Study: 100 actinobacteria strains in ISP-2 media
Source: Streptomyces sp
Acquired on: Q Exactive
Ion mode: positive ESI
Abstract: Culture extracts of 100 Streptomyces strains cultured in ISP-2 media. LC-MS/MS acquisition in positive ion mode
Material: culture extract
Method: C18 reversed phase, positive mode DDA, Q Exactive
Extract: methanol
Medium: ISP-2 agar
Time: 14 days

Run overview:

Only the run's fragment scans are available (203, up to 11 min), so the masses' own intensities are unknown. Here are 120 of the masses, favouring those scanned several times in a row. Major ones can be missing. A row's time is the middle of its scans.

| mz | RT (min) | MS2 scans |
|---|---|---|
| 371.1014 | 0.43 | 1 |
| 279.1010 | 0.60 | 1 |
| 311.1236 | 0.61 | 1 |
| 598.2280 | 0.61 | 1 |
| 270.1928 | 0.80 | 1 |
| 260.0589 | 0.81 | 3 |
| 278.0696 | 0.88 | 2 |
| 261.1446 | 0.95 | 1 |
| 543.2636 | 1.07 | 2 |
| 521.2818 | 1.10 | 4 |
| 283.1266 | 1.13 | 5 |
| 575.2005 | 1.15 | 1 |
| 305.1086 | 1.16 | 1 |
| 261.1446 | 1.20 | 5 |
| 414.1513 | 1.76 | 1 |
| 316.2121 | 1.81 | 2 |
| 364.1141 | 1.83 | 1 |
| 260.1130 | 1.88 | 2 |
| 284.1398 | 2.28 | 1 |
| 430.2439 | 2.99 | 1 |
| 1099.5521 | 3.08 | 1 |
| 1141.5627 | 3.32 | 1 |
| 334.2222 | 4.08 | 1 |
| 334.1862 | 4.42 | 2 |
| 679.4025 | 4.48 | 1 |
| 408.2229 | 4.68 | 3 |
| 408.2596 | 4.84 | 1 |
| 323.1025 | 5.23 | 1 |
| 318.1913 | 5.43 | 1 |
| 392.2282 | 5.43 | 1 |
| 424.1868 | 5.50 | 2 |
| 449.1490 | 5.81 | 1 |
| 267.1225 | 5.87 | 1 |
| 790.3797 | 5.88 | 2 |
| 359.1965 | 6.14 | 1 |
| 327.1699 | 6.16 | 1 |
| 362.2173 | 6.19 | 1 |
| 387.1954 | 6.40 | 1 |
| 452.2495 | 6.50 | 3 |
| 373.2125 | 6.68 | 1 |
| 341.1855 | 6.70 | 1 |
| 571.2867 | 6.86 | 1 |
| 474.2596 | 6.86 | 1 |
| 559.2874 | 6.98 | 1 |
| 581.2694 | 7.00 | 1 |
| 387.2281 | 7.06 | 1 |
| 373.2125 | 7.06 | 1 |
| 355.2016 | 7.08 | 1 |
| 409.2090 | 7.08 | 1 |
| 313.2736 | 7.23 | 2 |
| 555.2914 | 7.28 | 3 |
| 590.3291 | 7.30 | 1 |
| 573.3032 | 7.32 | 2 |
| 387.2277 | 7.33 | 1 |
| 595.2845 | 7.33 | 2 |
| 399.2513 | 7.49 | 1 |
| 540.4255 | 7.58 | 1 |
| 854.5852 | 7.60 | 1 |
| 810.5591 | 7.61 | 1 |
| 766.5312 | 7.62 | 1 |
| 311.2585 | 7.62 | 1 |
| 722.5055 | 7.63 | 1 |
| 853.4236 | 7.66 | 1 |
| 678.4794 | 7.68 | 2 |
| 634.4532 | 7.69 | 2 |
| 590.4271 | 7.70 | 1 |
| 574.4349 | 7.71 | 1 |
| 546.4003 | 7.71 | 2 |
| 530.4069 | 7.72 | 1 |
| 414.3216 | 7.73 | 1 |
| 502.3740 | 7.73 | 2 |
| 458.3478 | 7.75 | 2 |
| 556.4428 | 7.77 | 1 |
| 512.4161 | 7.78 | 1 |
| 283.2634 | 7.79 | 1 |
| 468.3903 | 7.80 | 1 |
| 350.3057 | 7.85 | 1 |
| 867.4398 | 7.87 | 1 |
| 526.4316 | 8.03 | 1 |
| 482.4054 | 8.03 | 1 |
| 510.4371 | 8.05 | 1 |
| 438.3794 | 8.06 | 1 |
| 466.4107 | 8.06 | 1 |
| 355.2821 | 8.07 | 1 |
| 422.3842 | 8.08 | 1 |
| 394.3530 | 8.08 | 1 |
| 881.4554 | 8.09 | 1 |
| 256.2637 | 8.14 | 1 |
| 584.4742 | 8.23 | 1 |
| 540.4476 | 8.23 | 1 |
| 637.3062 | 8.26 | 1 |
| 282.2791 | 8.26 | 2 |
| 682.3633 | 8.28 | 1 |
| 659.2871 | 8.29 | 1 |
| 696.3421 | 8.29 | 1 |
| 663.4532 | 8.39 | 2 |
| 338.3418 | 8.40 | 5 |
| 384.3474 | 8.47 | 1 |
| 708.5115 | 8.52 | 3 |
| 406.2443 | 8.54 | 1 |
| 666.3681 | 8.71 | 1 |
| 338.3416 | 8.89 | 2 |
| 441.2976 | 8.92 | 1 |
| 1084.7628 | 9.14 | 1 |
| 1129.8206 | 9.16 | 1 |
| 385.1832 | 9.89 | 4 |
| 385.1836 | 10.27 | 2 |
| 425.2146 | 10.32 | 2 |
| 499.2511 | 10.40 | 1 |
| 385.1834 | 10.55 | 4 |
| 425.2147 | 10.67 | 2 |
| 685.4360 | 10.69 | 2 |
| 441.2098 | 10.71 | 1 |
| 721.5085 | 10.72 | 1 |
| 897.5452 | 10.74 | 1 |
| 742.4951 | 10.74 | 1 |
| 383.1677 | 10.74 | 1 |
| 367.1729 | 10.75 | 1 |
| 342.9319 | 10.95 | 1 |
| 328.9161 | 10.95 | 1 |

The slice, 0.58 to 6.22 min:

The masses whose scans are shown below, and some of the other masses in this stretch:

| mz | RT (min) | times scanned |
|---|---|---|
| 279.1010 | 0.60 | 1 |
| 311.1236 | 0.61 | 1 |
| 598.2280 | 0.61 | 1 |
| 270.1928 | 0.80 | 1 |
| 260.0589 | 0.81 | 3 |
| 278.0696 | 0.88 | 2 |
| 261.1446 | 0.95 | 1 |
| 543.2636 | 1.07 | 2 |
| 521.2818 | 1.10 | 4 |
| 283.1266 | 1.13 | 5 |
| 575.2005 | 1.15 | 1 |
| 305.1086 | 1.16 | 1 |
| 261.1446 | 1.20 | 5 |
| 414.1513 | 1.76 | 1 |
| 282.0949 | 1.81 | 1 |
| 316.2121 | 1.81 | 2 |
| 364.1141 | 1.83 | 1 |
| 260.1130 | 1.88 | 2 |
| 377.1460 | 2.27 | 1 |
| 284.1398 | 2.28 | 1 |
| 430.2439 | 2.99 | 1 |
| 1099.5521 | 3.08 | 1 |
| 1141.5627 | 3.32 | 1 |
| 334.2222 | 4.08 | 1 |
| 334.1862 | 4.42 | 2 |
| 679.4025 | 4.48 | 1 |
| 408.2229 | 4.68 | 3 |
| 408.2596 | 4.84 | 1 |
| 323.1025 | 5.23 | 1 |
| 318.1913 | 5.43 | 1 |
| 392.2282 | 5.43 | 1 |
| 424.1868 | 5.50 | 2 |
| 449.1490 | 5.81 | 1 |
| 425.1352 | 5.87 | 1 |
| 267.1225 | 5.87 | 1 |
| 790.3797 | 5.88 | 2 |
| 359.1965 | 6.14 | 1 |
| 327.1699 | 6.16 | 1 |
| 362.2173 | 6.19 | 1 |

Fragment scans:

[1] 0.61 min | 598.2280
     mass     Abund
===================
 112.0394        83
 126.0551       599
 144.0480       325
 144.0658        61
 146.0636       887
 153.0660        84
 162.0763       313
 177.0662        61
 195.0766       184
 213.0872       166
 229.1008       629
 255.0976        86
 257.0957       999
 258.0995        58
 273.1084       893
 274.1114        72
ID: Small ions: 153.0660 C7H9N2O2+, 144.0658 C6H10NO3+, 126.0551 C6H8NO2+, 112.0394 C5H6NO2+.

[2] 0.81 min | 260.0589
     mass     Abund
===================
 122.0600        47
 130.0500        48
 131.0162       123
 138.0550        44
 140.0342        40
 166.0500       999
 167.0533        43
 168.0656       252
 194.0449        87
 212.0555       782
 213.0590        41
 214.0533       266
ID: Composition C10H14NO5S+; not identified further.
Peak formulas, by exact mass:
  m/z 214.0533 C9H12NO3S+ (loss of CH2O2)
  m/z 212.0555 C9H10NO5+ (loss of CH4S)
  m/z 194.0449 C9H8NO4+
  m/z 168.0656 C8H10NO3+ (loss of C2H4O2S)
  m/z 166.0500 C8H8NO3+ (loss of C2H6O2S)
  m/z 140.0342 C6H6NO3+ (loss of C4H8O2S)
  m/z 138.0550 C7H8NO2+ (loss of C3H6O3S)
  m/z 131.0162 C5H7O2S+ (loss of C5H7NO3)
  m/z 130.0500 C5H8NO3+ (loss of C5H6O2S)
  m/z 122.0600 C7H8NO+ (loss of C3H6O4S)

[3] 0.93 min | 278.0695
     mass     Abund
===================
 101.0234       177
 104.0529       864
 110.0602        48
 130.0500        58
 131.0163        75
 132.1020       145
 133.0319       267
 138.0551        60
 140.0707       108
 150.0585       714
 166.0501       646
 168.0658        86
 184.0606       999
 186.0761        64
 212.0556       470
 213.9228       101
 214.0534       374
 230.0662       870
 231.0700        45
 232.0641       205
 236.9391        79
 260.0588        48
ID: Likely formula C10H15NO6S ([M+H]+, ion C10H16NO6S+).
Peak formulas, by exact mass:
  m/z 260.0588 C10H14NO5S+ (loss of H2O)
  m/z 232.0641 C9H14NO4S+ (loss of CH2O2)
  m/z 230.0662 C9H12NO6+ (loss of CH4S)
  m/z 214.0534 C9H12NO3S+ (loss of CH2O2 + H2O)
  m/z 212.0556 C9H10NO5+
  m/z 186.0761 C8H12NO4+ (loss of C2H4O2S)
  m/z 184.0606 C8H10NO4+ (loss of C2H6O2S)
  m/z 168.0658 C8H10NO3+ (loss of C2H6O3S)
  m/z 166.0501 C8H8NO3+
  m/z 150.0585 C5H12NO2S+ (loss of C5H4O4)
  m/z 140.0707 C7H10NO2+ (loss of C3H6O4S)
  m/z 138.0551 C7H8NO2+ (loss of C3H8O4S)
  m/z 133.0319 C5H9O2S+ (loss of C5H7NO4)
  m/z 132.1020 C6H14NO2+ (loss of C4H2O4S)
  m/z 131.0163 C5H7O2S+ (loss of C5H9NO4)
  m/z 130.0500 C5H8NO3+ (loss of C5H8O3S)
  m/z 110.0602 C6H8NO+ (loss of C4H8O5S)
  m/z 104.0529 C4H10NS+ (loss of C6H6O6)
  m/z 101.0234 C4H5O3+ (loss of C6H11NO3S)

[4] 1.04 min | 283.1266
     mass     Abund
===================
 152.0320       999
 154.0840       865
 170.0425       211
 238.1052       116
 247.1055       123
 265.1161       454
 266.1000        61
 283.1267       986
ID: Tentatively gamma-Glutamylleucine, CC(C)CC(NC(=O)CCC(N)C(=O)O)C(=O)O or a related isomer (C11H20N2O5, [M+Na]+). Class: Carboxylic acids and derivatives.
Peak formulas, by exact mass:
  m/z 283.1267 C11H20N2NaO5+ (precursor)
  m/z 266.1000 C11H17NNaO5+ (loss of NH3)
  m/z 265.1161 C11H18N2NaO4+ (loss of H2O)
  m/z 238.1052 C10H17NNaO4+ (loss of CH3NO)
  m/z 170.0425 C5H9NNaO4+ (loss of C6H11NO)
  m/z 154.0840 C6H13NNaO2+ (loss of C5H7NO3)
  m/z 152.0320 C5H7NNaO3+ (loss of C6H13NO2)
Ranked candidates for C11H20N2O5 [M+Na]+:
  gamma-Glutamylleucine, CC(C)CC(NC(=O)CCC(N)C(=O)O)C(=O)O (0.15)
  gamma-Glu-Ile, CCC(C)C(NC(=O)CCC(N)C(=O)O)C(=O)O (0.05)
  not listed (0.80)

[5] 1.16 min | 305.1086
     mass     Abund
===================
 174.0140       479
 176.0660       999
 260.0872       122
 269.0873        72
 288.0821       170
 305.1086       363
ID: Comes out with scan 4, and the two masses fit one molecule, C11H20N2O5, as [M+Na]+ there and [M+2Na-H]+ here. Going by this scan only: Neutral losses: NH3 to 288.0821, CH3NO to 260.0872, C5H7NO3 to 176.0660.

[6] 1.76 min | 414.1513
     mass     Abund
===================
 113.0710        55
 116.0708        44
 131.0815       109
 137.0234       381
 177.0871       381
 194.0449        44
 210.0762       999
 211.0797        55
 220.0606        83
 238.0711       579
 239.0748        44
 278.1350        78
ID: Likely formula C17H23N3O9 ([M+H]+, ion C17H24N3O9+).
Peak formulas, by exact mass:
  m/z 278.1350 C10H20N3O6+ (loss of C7H4O3)
  m/z 238.0711 C11H12NO5+ (loss of C6H12N2O4)
  m/z 220.0606 C11H10NO4+ (loss of C6H14N2O5)
  m/z 210.0762 C10H12NO4+
  m/z 194.0449 C9H8NO4+
  m/z 177.0871 C6H13N2O4+
  m/z 137.0234 C7H5O3+
  m/z 131.0815 C5H11N2O2+
  m/z 116.0708 C5H10NO2+
  m/z 113.0710 C5H9N2O+
Ranked candidates for C17H23N3O9 [M+H]+:
  CC(O)C(NC(=O)c1cccc(O)c1O)C(=O)NC(CCCN(O)C=O)C(=O)O (0.43)
  not listed (0.57)

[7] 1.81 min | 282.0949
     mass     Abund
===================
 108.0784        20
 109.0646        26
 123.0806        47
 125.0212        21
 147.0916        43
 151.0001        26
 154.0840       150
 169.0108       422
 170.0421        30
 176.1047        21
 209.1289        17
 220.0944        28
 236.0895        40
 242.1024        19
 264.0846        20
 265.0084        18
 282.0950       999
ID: Likely formula C11H17NO6 ([M+Na]+, ion C11H17NNaO6+). Class: Carboxylic acids and derivatives.
Peak formulas, by exact mass:
  m/z 282.0950 C11H17NNaO6+ (precursor)
  m/z 264.0846 C11H15NNaO5+ (loss of H2O)
  m/z 242.1024 C11H16NO5+ (loss of HNaO)
  m/z 236.0895 C10H15NNaO4+ (loss of CH2O2)
  m/z 220.0944 C10H15NNaO3+ (loss of CH2O3)
  m/z 176.1047 C9H15NNaO+ (loss of C2H2O5)
  m/z 170.0421 C5H9NNaO4+ (loss of C6H8O2)
  m/z 169.0108 C5H6NaO5+ (loss of C6H11NO)
  m/z 154.0840 C6H13NNaO2+ (loss of C5H4O4)
  m/z 151.0001 C5H4NaO4+ (loss of C6H13NO2)
  m/z 125.0212 C4H6NaO3+ (loss of C7H11NO3)
  m/z 109.0646 C7H9O+ (loss of C4H8NNaO5)
  m/z 108.0784 C5H11NNa+ (loss of C6H6O6)
Ranked candidates for C11H17NO6 [M+Na]+:
  2-[(4-carboxy-4-oxobutanoyl)amino]-4-methylpentanoic acid, CC(C)CC(NC(=O)CCC(=O)C(=O)O)C(=O)O (0.17)
  CC(C)CC(NC(=O)C(=O)CCC(=O)O)C(=O)O (in silico) (0.06)
  not listed (0.77)

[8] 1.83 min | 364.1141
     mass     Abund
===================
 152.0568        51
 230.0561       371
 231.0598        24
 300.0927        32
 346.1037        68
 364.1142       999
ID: [M+H]+ of C16H17N3O7, probably 7,8-Didemethyl-8-hydroxy-5-deazariboflavin, O=c1nc2n(CC(O)C(O)C(O)CO)c3cc(O)ccc3cc-2c(=O)[nH]1.
Peak formulas, by exact mass:
  m/z 364.1142 C16H18N3O7+ (precursor)
  m/z 346.1037 C16H16N3O6+ (loss of H2O)
  m/z 230.0561 C11H8N3O3+ (piece *n1c2nc(=O)[nH]c(=O)c-2cc2ccc(O)cc21)
Ranked candidates for C16H17N3O7 [M+H]+:
  7,8-Didemethyl-8-hydroxy-5-deazariboflavin, O=c1nc2n(CC(O)C(O)C(O)CO)c3cc(O)ccc3cc-2c(=O)[nH]1 (0.80)
  not listed (0.20)

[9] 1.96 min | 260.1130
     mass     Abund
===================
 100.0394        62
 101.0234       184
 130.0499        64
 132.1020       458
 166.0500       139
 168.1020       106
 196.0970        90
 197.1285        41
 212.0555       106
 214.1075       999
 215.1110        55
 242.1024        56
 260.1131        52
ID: Elutes with scan 7, and the two masses fit one molecule, C11H17NO6, as [M+Na]+ there and [M+H]+ here. So this ion is probably C11H18NO6+.
Peak formulas, by exact mass:
  m/z 260.1131 C11H18NO6+ (precursor)
  m/z 242.1024 C11H16NO5+ (loss of H2O)
  m/z 214.1075 C10H16NO4+ (loss of CH2O2)
  m/z 212.0555 C9H10NO5+
  m/z 196.0970 C10H14NO3+ (loss of CH2O2 + H2O)
  m/z 168.1020 C9H14NO2+ (loss of C2H4O4)
  m/z 166.0500 C8H8NO3+
  m/z 132.1020 C6H14NO2+ (loss of C5H4O4)
  m/z 130.0499 C5H8NO3+ (loss of C6H10O3)
  m/z 101.0234 C4H5O3+ (loss of C7H13NO3)
  m/z 100.0394 C4H6NO2+ (loss of C7H12O4)
Ranked candidates for C11H17NO6 [M+H]+:
  CC(C)CC(NC(=O)C(=O)CCC(=O)O)C(=O)O (in silico) (0.08)
  2-[(4-carboxy-4-oxobutanoyl)amino]-4-methylpentanoic acid, CC(C)CC(NC(=O)CCC(=O)C(=O)O)C(=O)O (0.04)
  CCC(C)C(NC(=O)C(=O)CCC(=O)O)C(=O)O (in silico) (0.03)
  not listed (0.85)

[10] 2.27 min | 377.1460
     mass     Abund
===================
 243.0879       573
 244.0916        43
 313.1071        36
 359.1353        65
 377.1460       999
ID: [M+H]+ of C17H20N4O6, probably Riboflavin, Cc1cc2nc3c(=O)[nH]c(=O)nc-3n(CC(O)C(O)C(O)CO)c2cc1C.
Peak formulas, by exact mass:
  m/z 377.1460 C17H21N4O6+ (precursor)
  m/z 359.1353 C17H19N4O5+ (loss of H2O)
  m/z 243.0879 C12H11N4O2+ (piece *n1c2nc(=O)[nH]c(=O)c-2nc2cc(C)c(C)cc21)
Ranked candidates for C17H20N4O6 [M+H]+:
  Riboflavin, Cc1cc2nc3c(=O)[nH]c(=O)nc-3n(CC(O)C(O)C(O)CO)c2cc1C (0.90)
  not listed (0.10)

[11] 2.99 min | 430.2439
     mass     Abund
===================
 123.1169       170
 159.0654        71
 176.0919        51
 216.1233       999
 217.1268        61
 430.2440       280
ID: [M+H]+ of C21H35NO8, probably COC(=O)CCC(=O)OCCN1C(C)(C)CC(OC(=O)CCC(=O)OC)CC1(C)C.
Peak formulas, by exact mass:
  m/z 430.2440 C21H36NO8+ (precursor)
  m/z 216.1233 C10H18NO4+
  m/z 176.0919 C7H14NO4+
  m/z 159.0654 C7H11O4+ (piece *CCOC(=O)CCC(=O)OC)
  m/z 123.1169 C9H15+
Ranked candidates for C21H35NO8 [M+H]+:
  COC(=O)CCC(=O)OCCN1C(C)(C)CC(OC(=O)CCC(=O)OC)CC1(C)C (0.78)
  not listed (0.22)

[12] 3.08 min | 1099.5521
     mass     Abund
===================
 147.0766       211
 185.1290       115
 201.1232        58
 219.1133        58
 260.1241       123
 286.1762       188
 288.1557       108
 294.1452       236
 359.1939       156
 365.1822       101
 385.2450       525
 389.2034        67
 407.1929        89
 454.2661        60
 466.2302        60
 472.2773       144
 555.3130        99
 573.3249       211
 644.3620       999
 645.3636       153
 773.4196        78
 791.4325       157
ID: Small ions: 147.0766 C5H11N2O3+.

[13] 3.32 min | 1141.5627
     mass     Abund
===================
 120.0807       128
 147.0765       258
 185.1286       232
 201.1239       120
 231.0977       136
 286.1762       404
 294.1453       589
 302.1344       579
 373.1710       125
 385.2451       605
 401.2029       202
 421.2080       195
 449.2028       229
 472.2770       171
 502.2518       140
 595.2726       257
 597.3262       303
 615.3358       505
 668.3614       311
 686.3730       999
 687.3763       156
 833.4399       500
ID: Small ions: 147.0765 C5H11N2O3+, 120.0807 C8H10N+.

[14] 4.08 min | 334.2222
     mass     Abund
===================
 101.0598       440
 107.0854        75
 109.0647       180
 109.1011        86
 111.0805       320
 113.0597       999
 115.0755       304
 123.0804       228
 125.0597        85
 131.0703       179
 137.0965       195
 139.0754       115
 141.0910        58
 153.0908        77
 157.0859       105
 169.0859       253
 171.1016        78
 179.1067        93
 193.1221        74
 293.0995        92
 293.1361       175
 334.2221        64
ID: Likely formula C16H28O6 ([M+NH4]+, ion C16H32NO6+).
Peak formulas, by exact mass:
  m/z 334.2221 C16H32NO6+ (precursor)
  m/z 179.1067 C11H15O2+
  m/z 171.1016 C9H15O3+ (loss of C7H17NO3)
  m/z 169.0859 C9H13O3+
  m/z 157.0859 C8H13O3+ (loss of C8H19NO3)
  m/z 153.0908 C9H13O2+
  m/z 141.0910 C8H13O2+ (loss of C8H19NO4)
  m/z 139.0754 C8H11O2+
  m/z 137.0965 C9H13O+
  m/z 131.0703 C6H11O3+
  m/z 125.0597 C7H9O2+
  m/z 115.0755 C6H11O2+
  m/z 113.0597 C6H9O2+
  m/z 111.0805 C7H11O+
  m/z 109.1011 C8H13+
  m/z 109.0647 C7H9O+
  m/z 107.0854 C8H11+
  m/z 101.0598 C5H9O2+

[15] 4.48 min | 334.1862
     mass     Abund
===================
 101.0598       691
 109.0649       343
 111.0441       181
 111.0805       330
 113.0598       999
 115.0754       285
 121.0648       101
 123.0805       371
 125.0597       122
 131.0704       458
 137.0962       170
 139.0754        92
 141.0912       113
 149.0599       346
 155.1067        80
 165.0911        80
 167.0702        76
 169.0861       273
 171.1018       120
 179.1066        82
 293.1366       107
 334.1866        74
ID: Likely formula C15H24O7 ([M+NH4]+, ion C15H28NO7+).
Peak formulas, by exact mass:
  m/z 334.1866 C15H28NO7+ (precursor)
  m/z 179.1066 C11H15O2+
  m/z 171.1018 C9H15O3+ (loss of C6H13NO4)
  m/z 169.0861 C9H13O3+ (loss of C6H15NO4)
  m/z 167.0702 C9H11O3+
  m/z 165.0911 C10H13O2+
  m/z 155.1067 C9H15O2+ (loss of C6H13NO5)
  m/z 149.0599 C9H9O2+
  m/z 141.0912 C8H13O2+ (loss of C7H15NO5)
  m/z 139.0754 C8H11O2+ (loss of C7H17NO5)
  m/z 137.0962 C9H13O+ (loss of C6H15NO6)
  m/z 131.0704 C6H11O3+
  m/z 125.0597 C7H9O2+
  m/z 121.0648 C8H9O+
  m/z 115.0754 C6H11O2+
  m/z 113.0598 C6H9O2+
  m/z 111.0805 C7H11O+
  m/z 111.0441 C6H7O2+
  m/z 109.0649 C7H9O+
  m/z 101.0598 C5H9O2+

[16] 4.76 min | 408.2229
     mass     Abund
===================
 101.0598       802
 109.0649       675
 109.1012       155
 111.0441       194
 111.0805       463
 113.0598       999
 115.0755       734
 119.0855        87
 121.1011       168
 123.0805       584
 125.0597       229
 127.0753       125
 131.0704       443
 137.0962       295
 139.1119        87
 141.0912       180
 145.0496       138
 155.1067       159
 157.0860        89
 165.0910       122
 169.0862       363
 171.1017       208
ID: Likely formula C18H30O9 ([M+NH4]+, ion C18H34NO9+).
Peak formulas, by exact mass:
  m/z 171.1017 C9H15O3+
  m/z 169.0862 C9H13O3+
  m/z 165.0910 C10H13O2+
  m/z 157.0860 C8H13O3+
  m/z 155.1067 C9H15O2+
  m/z 145.0496 C6H9O4+
  m/z 141.0912 C8H13O2+
  m/z 139.1119 C9H15O+
  m/z 137.0962 C9H13O+
  m/z 131.0704 C6H11O3+
  m/z 127.0753 C7H11O2+
  m/z 125.0597 C7H9O2+
  m/z 121.1011 C9H13+
  m/z 119.0855 C9H11+
  m/z 115.0755 C6H11O2+
  m/z 113.0598 C6H9O2+
  m/z 111.0805 C7H11O+
  m/z 111.0441 C6H7O2+
  m/z 109.1012 C8H13+
  m/z 109.0649 C7H9O+
  m/z 101.0598 C5H9O2+

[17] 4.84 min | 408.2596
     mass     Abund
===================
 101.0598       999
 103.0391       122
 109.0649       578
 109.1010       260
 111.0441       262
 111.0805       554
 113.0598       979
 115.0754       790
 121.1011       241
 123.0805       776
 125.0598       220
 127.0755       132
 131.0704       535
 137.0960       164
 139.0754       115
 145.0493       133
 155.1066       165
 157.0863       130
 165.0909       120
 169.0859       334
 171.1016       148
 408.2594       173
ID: Likely formula C19H34O8 ([M+NH4]+, ion C19H38NO8+).
Peak formulas, by exact mass:
  m/z 408.2594 C19H38NO8+ (precursor)
  m/z 171.1016 C9H15O3+
  m/z 169.0859 C9H13O3+
  m/z 165.0909 C10H13O2+
  m/z 157.0863 C8H13O3+
  m/z 155.1066 C9H15O2+
  m/z 145.0493 C6H9O4+
  m/z 139.0754 C8H11O2+
  m/z 137.0960 C9H13O+
  m/z 131.0704 C6H11O3+
  m/z 127.0755 C7H11O2+
  m/z 125.0598 C7H9O2+
  m/z 121.1011 C9H13+
  m/z 115.0754 C6H11O2+
  m/z 113.0598 C6H9O2+
  m/z 111.0805 C7H11O+
  m/z 111.0441 C6H7O2+
  m/z 109.1010 C8H13+
  m/z 109.0649 C7H9O+
  m/z 103.0391 C4H7O3+
  m/z 101.0598 C5H9O2+

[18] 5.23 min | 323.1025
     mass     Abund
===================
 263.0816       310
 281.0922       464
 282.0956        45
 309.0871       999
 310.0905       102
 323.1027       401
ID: Tentatively COC(=O)c1cc2c([nH]c3ccccc32)c(-c2ccc(CO)o2)n1 (C18H14N2O4, [M+H]+).
Peak formulas, by exact mass:
  m/z 323.1027 C18H15N2O4+ (precursor)
  m/z 309.0871 C17H13N2O4+ (loss of CH2)
  m/z 281.0922 C16H13N2O3+ (loss of C2H2O)
  m/z 263.0816 C16H11N2O2+ (loss of C2H4O2)
Ranked candidates for C18H14N2O4 [M+H]+:
  COC(=O)c1cc2c([nH]c3ccccc32)c(-c2ccc(CO)o2)n1 (0.63)
  not listed (0.37)

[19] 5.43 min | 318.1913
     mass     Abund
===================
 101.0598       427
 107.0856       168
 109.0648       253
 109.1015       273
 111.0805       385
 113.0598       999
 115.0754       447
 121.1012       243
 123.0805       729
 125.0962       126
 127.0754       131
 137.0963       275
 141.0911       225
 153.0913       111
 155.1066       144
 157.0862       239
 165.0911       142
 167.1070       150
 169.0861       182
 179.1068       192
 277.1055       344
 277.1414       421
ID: Likely formula C15H24O6 ([M+NH4]+, ion C15H28NO6+).
Peak formulas, by exact mass:
  m/z 169.0861 C9H13O3+ (loss of C6H15NO3)
  m/z 167.1070 C10H15O2+ (loss of C5H13NO4)
  m/z 165.0911 C10H13O2+
  m/z 157.0862 C8H13O3+ (loss of C7H15NO3)
  m/z 155.1066 C9H15O2+ (loss of C6H13NO4)
  m/z 153.0913 C9H13O2+ (loss of C6H15NO4)
  m/z 141.0911 C8H13O2+ (loss of C7H15NO4)
  m/z 137.0963 C9H13O+ (loss of C6H15NO5)
  m/z 127.0754 C7H11O2+ (loss of C8H17NO4)
  m/z 125.0962 C8H13O+ (loss of C7H15NO5)
  m/z 121.1012 C9H13+ (loss of C6H15NO6)
  m/z 115.0754 C6H11O2+
  m/z 113.0598 C6H9O2+
  m/z 111.0805 C7H11O+
  m/z 109.1015 C8H13+
  m/z 109.0648 C7H9O+
  m/z 107.0856 C8H11+
  m/z 101.0598 C5H9O2+

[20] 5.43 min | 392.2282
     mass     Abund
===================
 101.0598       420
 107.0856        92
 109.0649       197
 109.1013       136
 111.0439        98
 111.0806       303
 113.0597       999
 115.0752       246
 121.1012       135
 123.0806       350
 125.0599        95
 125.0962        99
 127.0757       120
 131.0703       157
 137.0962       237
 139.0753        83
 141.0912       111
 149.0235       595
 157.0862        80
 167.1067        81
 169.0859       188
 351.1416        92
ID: Small ions: 157.0862 C8H13O3+, 141.0912 C8H13O2+, 137.0962 C9H13O+, 131.0703 C6H11O3+, 127.0757 C7H11O2+, 125.0962 C8H13O+, 125.0599 C7H9O2+, 121.1012 C9H13+, 111.0806 C7H11O+, 109.1013 C8H13+, 109.0649 C7H9O+, 107.0856 C8H11+, 101.0598 C5H9O2+.

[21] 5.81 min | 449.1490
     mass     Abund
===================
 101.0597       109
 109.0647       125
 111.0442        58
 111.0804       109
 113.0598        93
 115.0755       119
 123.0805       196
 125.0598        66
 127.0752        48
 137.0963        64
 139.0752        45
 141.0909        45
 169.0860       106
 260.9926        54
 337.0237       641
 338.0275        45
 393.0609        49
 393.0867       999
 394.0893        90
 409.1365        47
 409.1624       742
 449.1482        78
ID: Neutral losses: C4H8 to 393.0867. Small ions: 137.0963 C9H13O+, 125.0598 C7H9O2+, 115.0755 C6H11O2+, 113.0598 C6H9O2+, 111.0442 C6H7O2+, 101.0597 C5H9O2+.

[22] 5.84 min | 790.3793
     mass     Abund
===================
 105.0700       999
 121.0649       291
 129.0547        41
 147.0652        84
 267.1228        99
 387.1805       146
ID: Likely formula C22H26O6 ([2M+NH4]+, ion C44H56NO12+). This ion alone may not settle the call.
Peak formulas, by exact mass:
  m/z 387.1805 C22H27O6+
  m/z 267.1228 C14H19O5+
  m/z 147.0652 C6H11O4+
  m/z 129.0547 C6H9O3+
  m/z 121.0649 C8H9O+
  m/z 105.0700 C8H9+

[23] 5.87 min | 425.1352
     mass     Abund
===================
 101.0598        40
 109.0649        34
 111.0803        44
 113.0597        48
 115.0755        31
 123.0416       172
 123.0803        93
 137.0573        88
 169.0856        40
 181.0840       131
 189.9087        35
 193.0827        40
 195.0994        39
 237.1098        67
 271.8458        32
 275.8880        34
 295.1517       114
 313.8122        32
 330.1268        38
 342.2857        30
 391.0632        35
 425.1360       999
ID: Small ions: 115.0755 C6H11O2+, 109.0649 C7H9O+, 101.0598 C5H9O2+.

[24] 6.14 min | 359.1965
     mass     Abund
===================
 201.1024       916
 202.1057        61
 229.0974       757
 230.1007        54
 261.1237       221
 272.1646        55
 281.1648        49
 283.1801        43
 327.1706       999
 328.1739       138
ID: Likely formula C20H26N2O4 ([M+H]+, ion C20H27N2O4+).
Peak formulas, by exact mass:
  m/z 327.1706 C19H23N2O3+ (loss of CH4O)
  m/z 283.1801 C18H23N2O+ (loss of C2H4O3)
  m/z 281.1648 C18H21N2O+ (loss of C2H6O3)
  m/z 272.1646 C17H22NO2+ (loss of C3H5NO2)
  m/z 261.1237 C14H17N2O3+ (loss of C6H10O)
  m/z 229.0974 C13H13N2O2+ (loss of C7H14O2)
  m/z 201.1024 C12H13N2O+ (loss of C8H14O3)

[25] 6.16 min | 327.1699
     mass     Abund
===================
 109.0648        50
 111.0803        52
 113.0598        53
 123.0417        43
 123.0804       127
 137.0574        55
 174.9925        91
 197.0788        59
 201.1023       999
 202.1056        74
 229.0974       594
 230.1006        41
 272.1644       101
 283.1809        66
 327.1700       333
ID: Best ion formula, uncertain: C19H23N2O3+.
Peak formulas, by exact mass:
  m/z 327.1700 C19H23N2O3+ (precursor)
  m/z 283.1809 C18H23N2O+ (loss of CO2)
  m/z 272.1644 C17H22NO2+ (loss of C2HNO)
  m/z 229.0974 C13H13N2O2+ (loss of C6H10O)
  m/z 201.1023 C12H13N2O+ (loss of C7H10O2)
  m/z 113.0598 C6H9O2+
  m/z 111.0803 C7H11O+
  m/z 109.0648 C7H9O+

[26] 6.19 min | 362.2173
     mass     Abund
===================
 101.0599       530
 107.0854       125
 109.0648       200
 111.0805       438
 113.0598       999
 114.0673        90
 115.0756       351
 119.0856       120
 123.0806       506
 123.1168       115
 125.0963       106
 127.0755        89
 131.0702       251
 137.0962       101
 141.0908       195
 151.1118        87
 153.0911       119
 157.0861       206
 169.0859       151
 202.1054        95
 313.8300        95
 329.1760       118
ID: Likely formula C17H28O7 ([M+NH4]+, ion C17H32NO7+).
Peak formulas, by exact mass:
  m/z 169.0859 C9H13O3+ (loss of C8H19NO4)
  m/z 157.0861 C8H13O3+
  m/z 153.0911 C9H13O2+
  m/z 151.1118 C10H15O+
  m/z 141.0908 C8H13O2+
  m/z 137.0962 C9H13O+
  m/z 131.0702 C6H11O3+
  m/z 127.0755 C7H11O2+
  m/z 125.0963 C8H13O+
  m/z 123.1168 C9H15+
  m/z 119.0856 C9H11+
  m/z 115.0756 C6H11O2+
  m/z 113.0598 C6H9O2+
  m/z 111.0805 C7H11O+
  m/z 109.0648 C7H9O+
  m/z 107.0854 C8H11+
  m/z 101.0599 C5H9O2+

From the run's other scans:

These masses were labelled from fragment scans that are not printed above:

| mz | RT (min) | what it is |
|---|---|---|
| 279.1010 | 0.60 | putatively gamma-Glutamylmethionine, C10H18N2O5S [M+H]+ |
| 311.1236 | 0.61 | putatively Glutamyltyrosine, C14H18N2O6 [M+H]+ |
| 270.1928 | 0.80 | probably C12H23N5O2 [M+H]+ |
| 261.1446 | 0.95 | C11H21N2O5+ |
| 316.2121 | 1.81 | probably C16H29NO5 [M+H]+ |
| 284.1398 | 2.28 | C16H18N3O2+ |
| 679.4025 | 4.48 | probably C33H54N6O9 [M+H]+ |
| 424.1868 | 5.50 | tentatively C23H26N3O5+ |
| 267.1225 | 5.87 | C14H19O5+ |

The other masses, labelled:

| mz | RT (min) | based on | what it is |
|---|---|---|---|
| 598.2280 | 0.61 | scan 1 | unknown |
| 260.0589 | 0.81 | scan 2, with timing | probably [M+H-H2O]+ of the molecule that gives 278.0696 (C10H15NO6S) |
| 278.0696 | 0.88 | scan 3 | probably C10H15NO6S [M+H]+ |
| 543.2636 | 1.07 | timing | probably [2M+Na]+ of the molecule that gives 283.1266 (tentatively gamma-Glutamylleucine or an isomer) |
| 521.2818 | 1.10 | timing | probably [2M+H]+ of the molecule that gives 283.1266 (tentatively gamma-Glutamylleucine or an isomer) |
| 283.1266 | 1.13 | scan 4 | tentatively gamma-Glutamylleucine or an isomer, C11H20N2O5 [M+Na]+ |
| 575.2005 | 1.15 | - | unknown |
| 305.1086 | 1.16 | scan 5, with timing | probably [M+2Na-H]+ of the molecule that gives 283.1266 (tentatively gamma-Glutamylleucine or an isomer) |
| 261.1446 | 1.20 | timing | probably [M+H]+ of the molecule that gives 283.1266 (tentatively gamma-Glutamylleucine or an isomer) |
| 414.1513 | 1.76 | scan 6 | probably C17H23N3O9 [M+H]+ |
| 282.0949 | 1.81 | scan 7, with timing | probably [M+Na]+ of the molecule that gives 260.1130 (C11H17NO6) |
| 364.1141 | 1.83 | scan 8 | likely 7,8-Didemethyl-8-hydroxy-5-deazariboflavin, C16H17N3O7 [M+H]+ |
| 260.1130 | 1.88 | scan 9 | probably C11H17NO6 [M+H]+ |
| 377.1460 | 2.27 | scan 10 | likely Riboflavin, C17H20N4O6 [M+H]+ |
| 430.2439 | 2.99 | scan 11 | likely COC(=O)CCC(=O)OCCN1C(C)(C)CC(OC(=O)CCC(=O)OC)CC1(C)C, C21H35NO8 [M+H]+, usually a lab contaminant |
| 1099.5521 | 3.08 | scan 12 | unknown |
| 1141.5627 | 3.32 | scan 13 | unknown |
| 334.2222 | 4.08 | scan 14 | probably C16H28O6 [M+NH4]+ |
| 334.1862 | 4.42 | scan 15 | probably C15H24O7 [M+NH4]+ |
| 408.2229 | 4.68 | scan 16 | probably C18H30O9 [M+NH4]+ |
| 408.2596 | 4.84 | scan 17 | probably C19H34O8 [M+NH4]+ |
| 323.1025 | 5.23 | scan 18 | tentatively COC(=O)c1cc2c([nH]c3ccccc32)c(-c2ccc(CO)o2)n1, C18H14N2O4 [M+H]+ |
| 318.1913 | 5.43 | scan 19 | probably C15H24O6 [M+NH4]+ |
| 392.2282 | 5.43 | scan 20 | unknown |
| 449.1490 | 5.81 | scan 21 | unknown |
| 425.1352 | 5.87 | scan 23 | unknown |
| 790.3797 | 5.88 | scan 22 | probably C22H26O6 [2M+NH4]+ |
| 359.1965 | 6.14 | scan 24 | probably C20H26N2O4 [M+H]+ |
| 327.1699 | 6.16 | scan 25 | tentatively C19H23N2O3+ |
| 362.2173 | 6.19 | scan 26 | probably C17H28O7 [M+NH4]+ |

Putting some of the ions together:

- At 0.88 min, 2 masses probably come from one molecule, C10H15NO6S: 278.0696 [M+H]+ and 260.0589 [M+H-H2O]+.
- At 1.13 min, 5 masses probably come from one molecule, tentatively gamma-Glutamylleucine or an isomer (C11H20N2O5): 283.1266 [M+Na]+, 261.1446 [M+H]+, 305.1086 [M+2Na-H]+, 521.2818 [2M+H]+ and 543.2636 [2M+Na]+.
- At 1.88 min, 2 masses probably come from one molecule, C11H17NO6: 260.1130 [M+H]+ and 282.0949 [M+Na]+.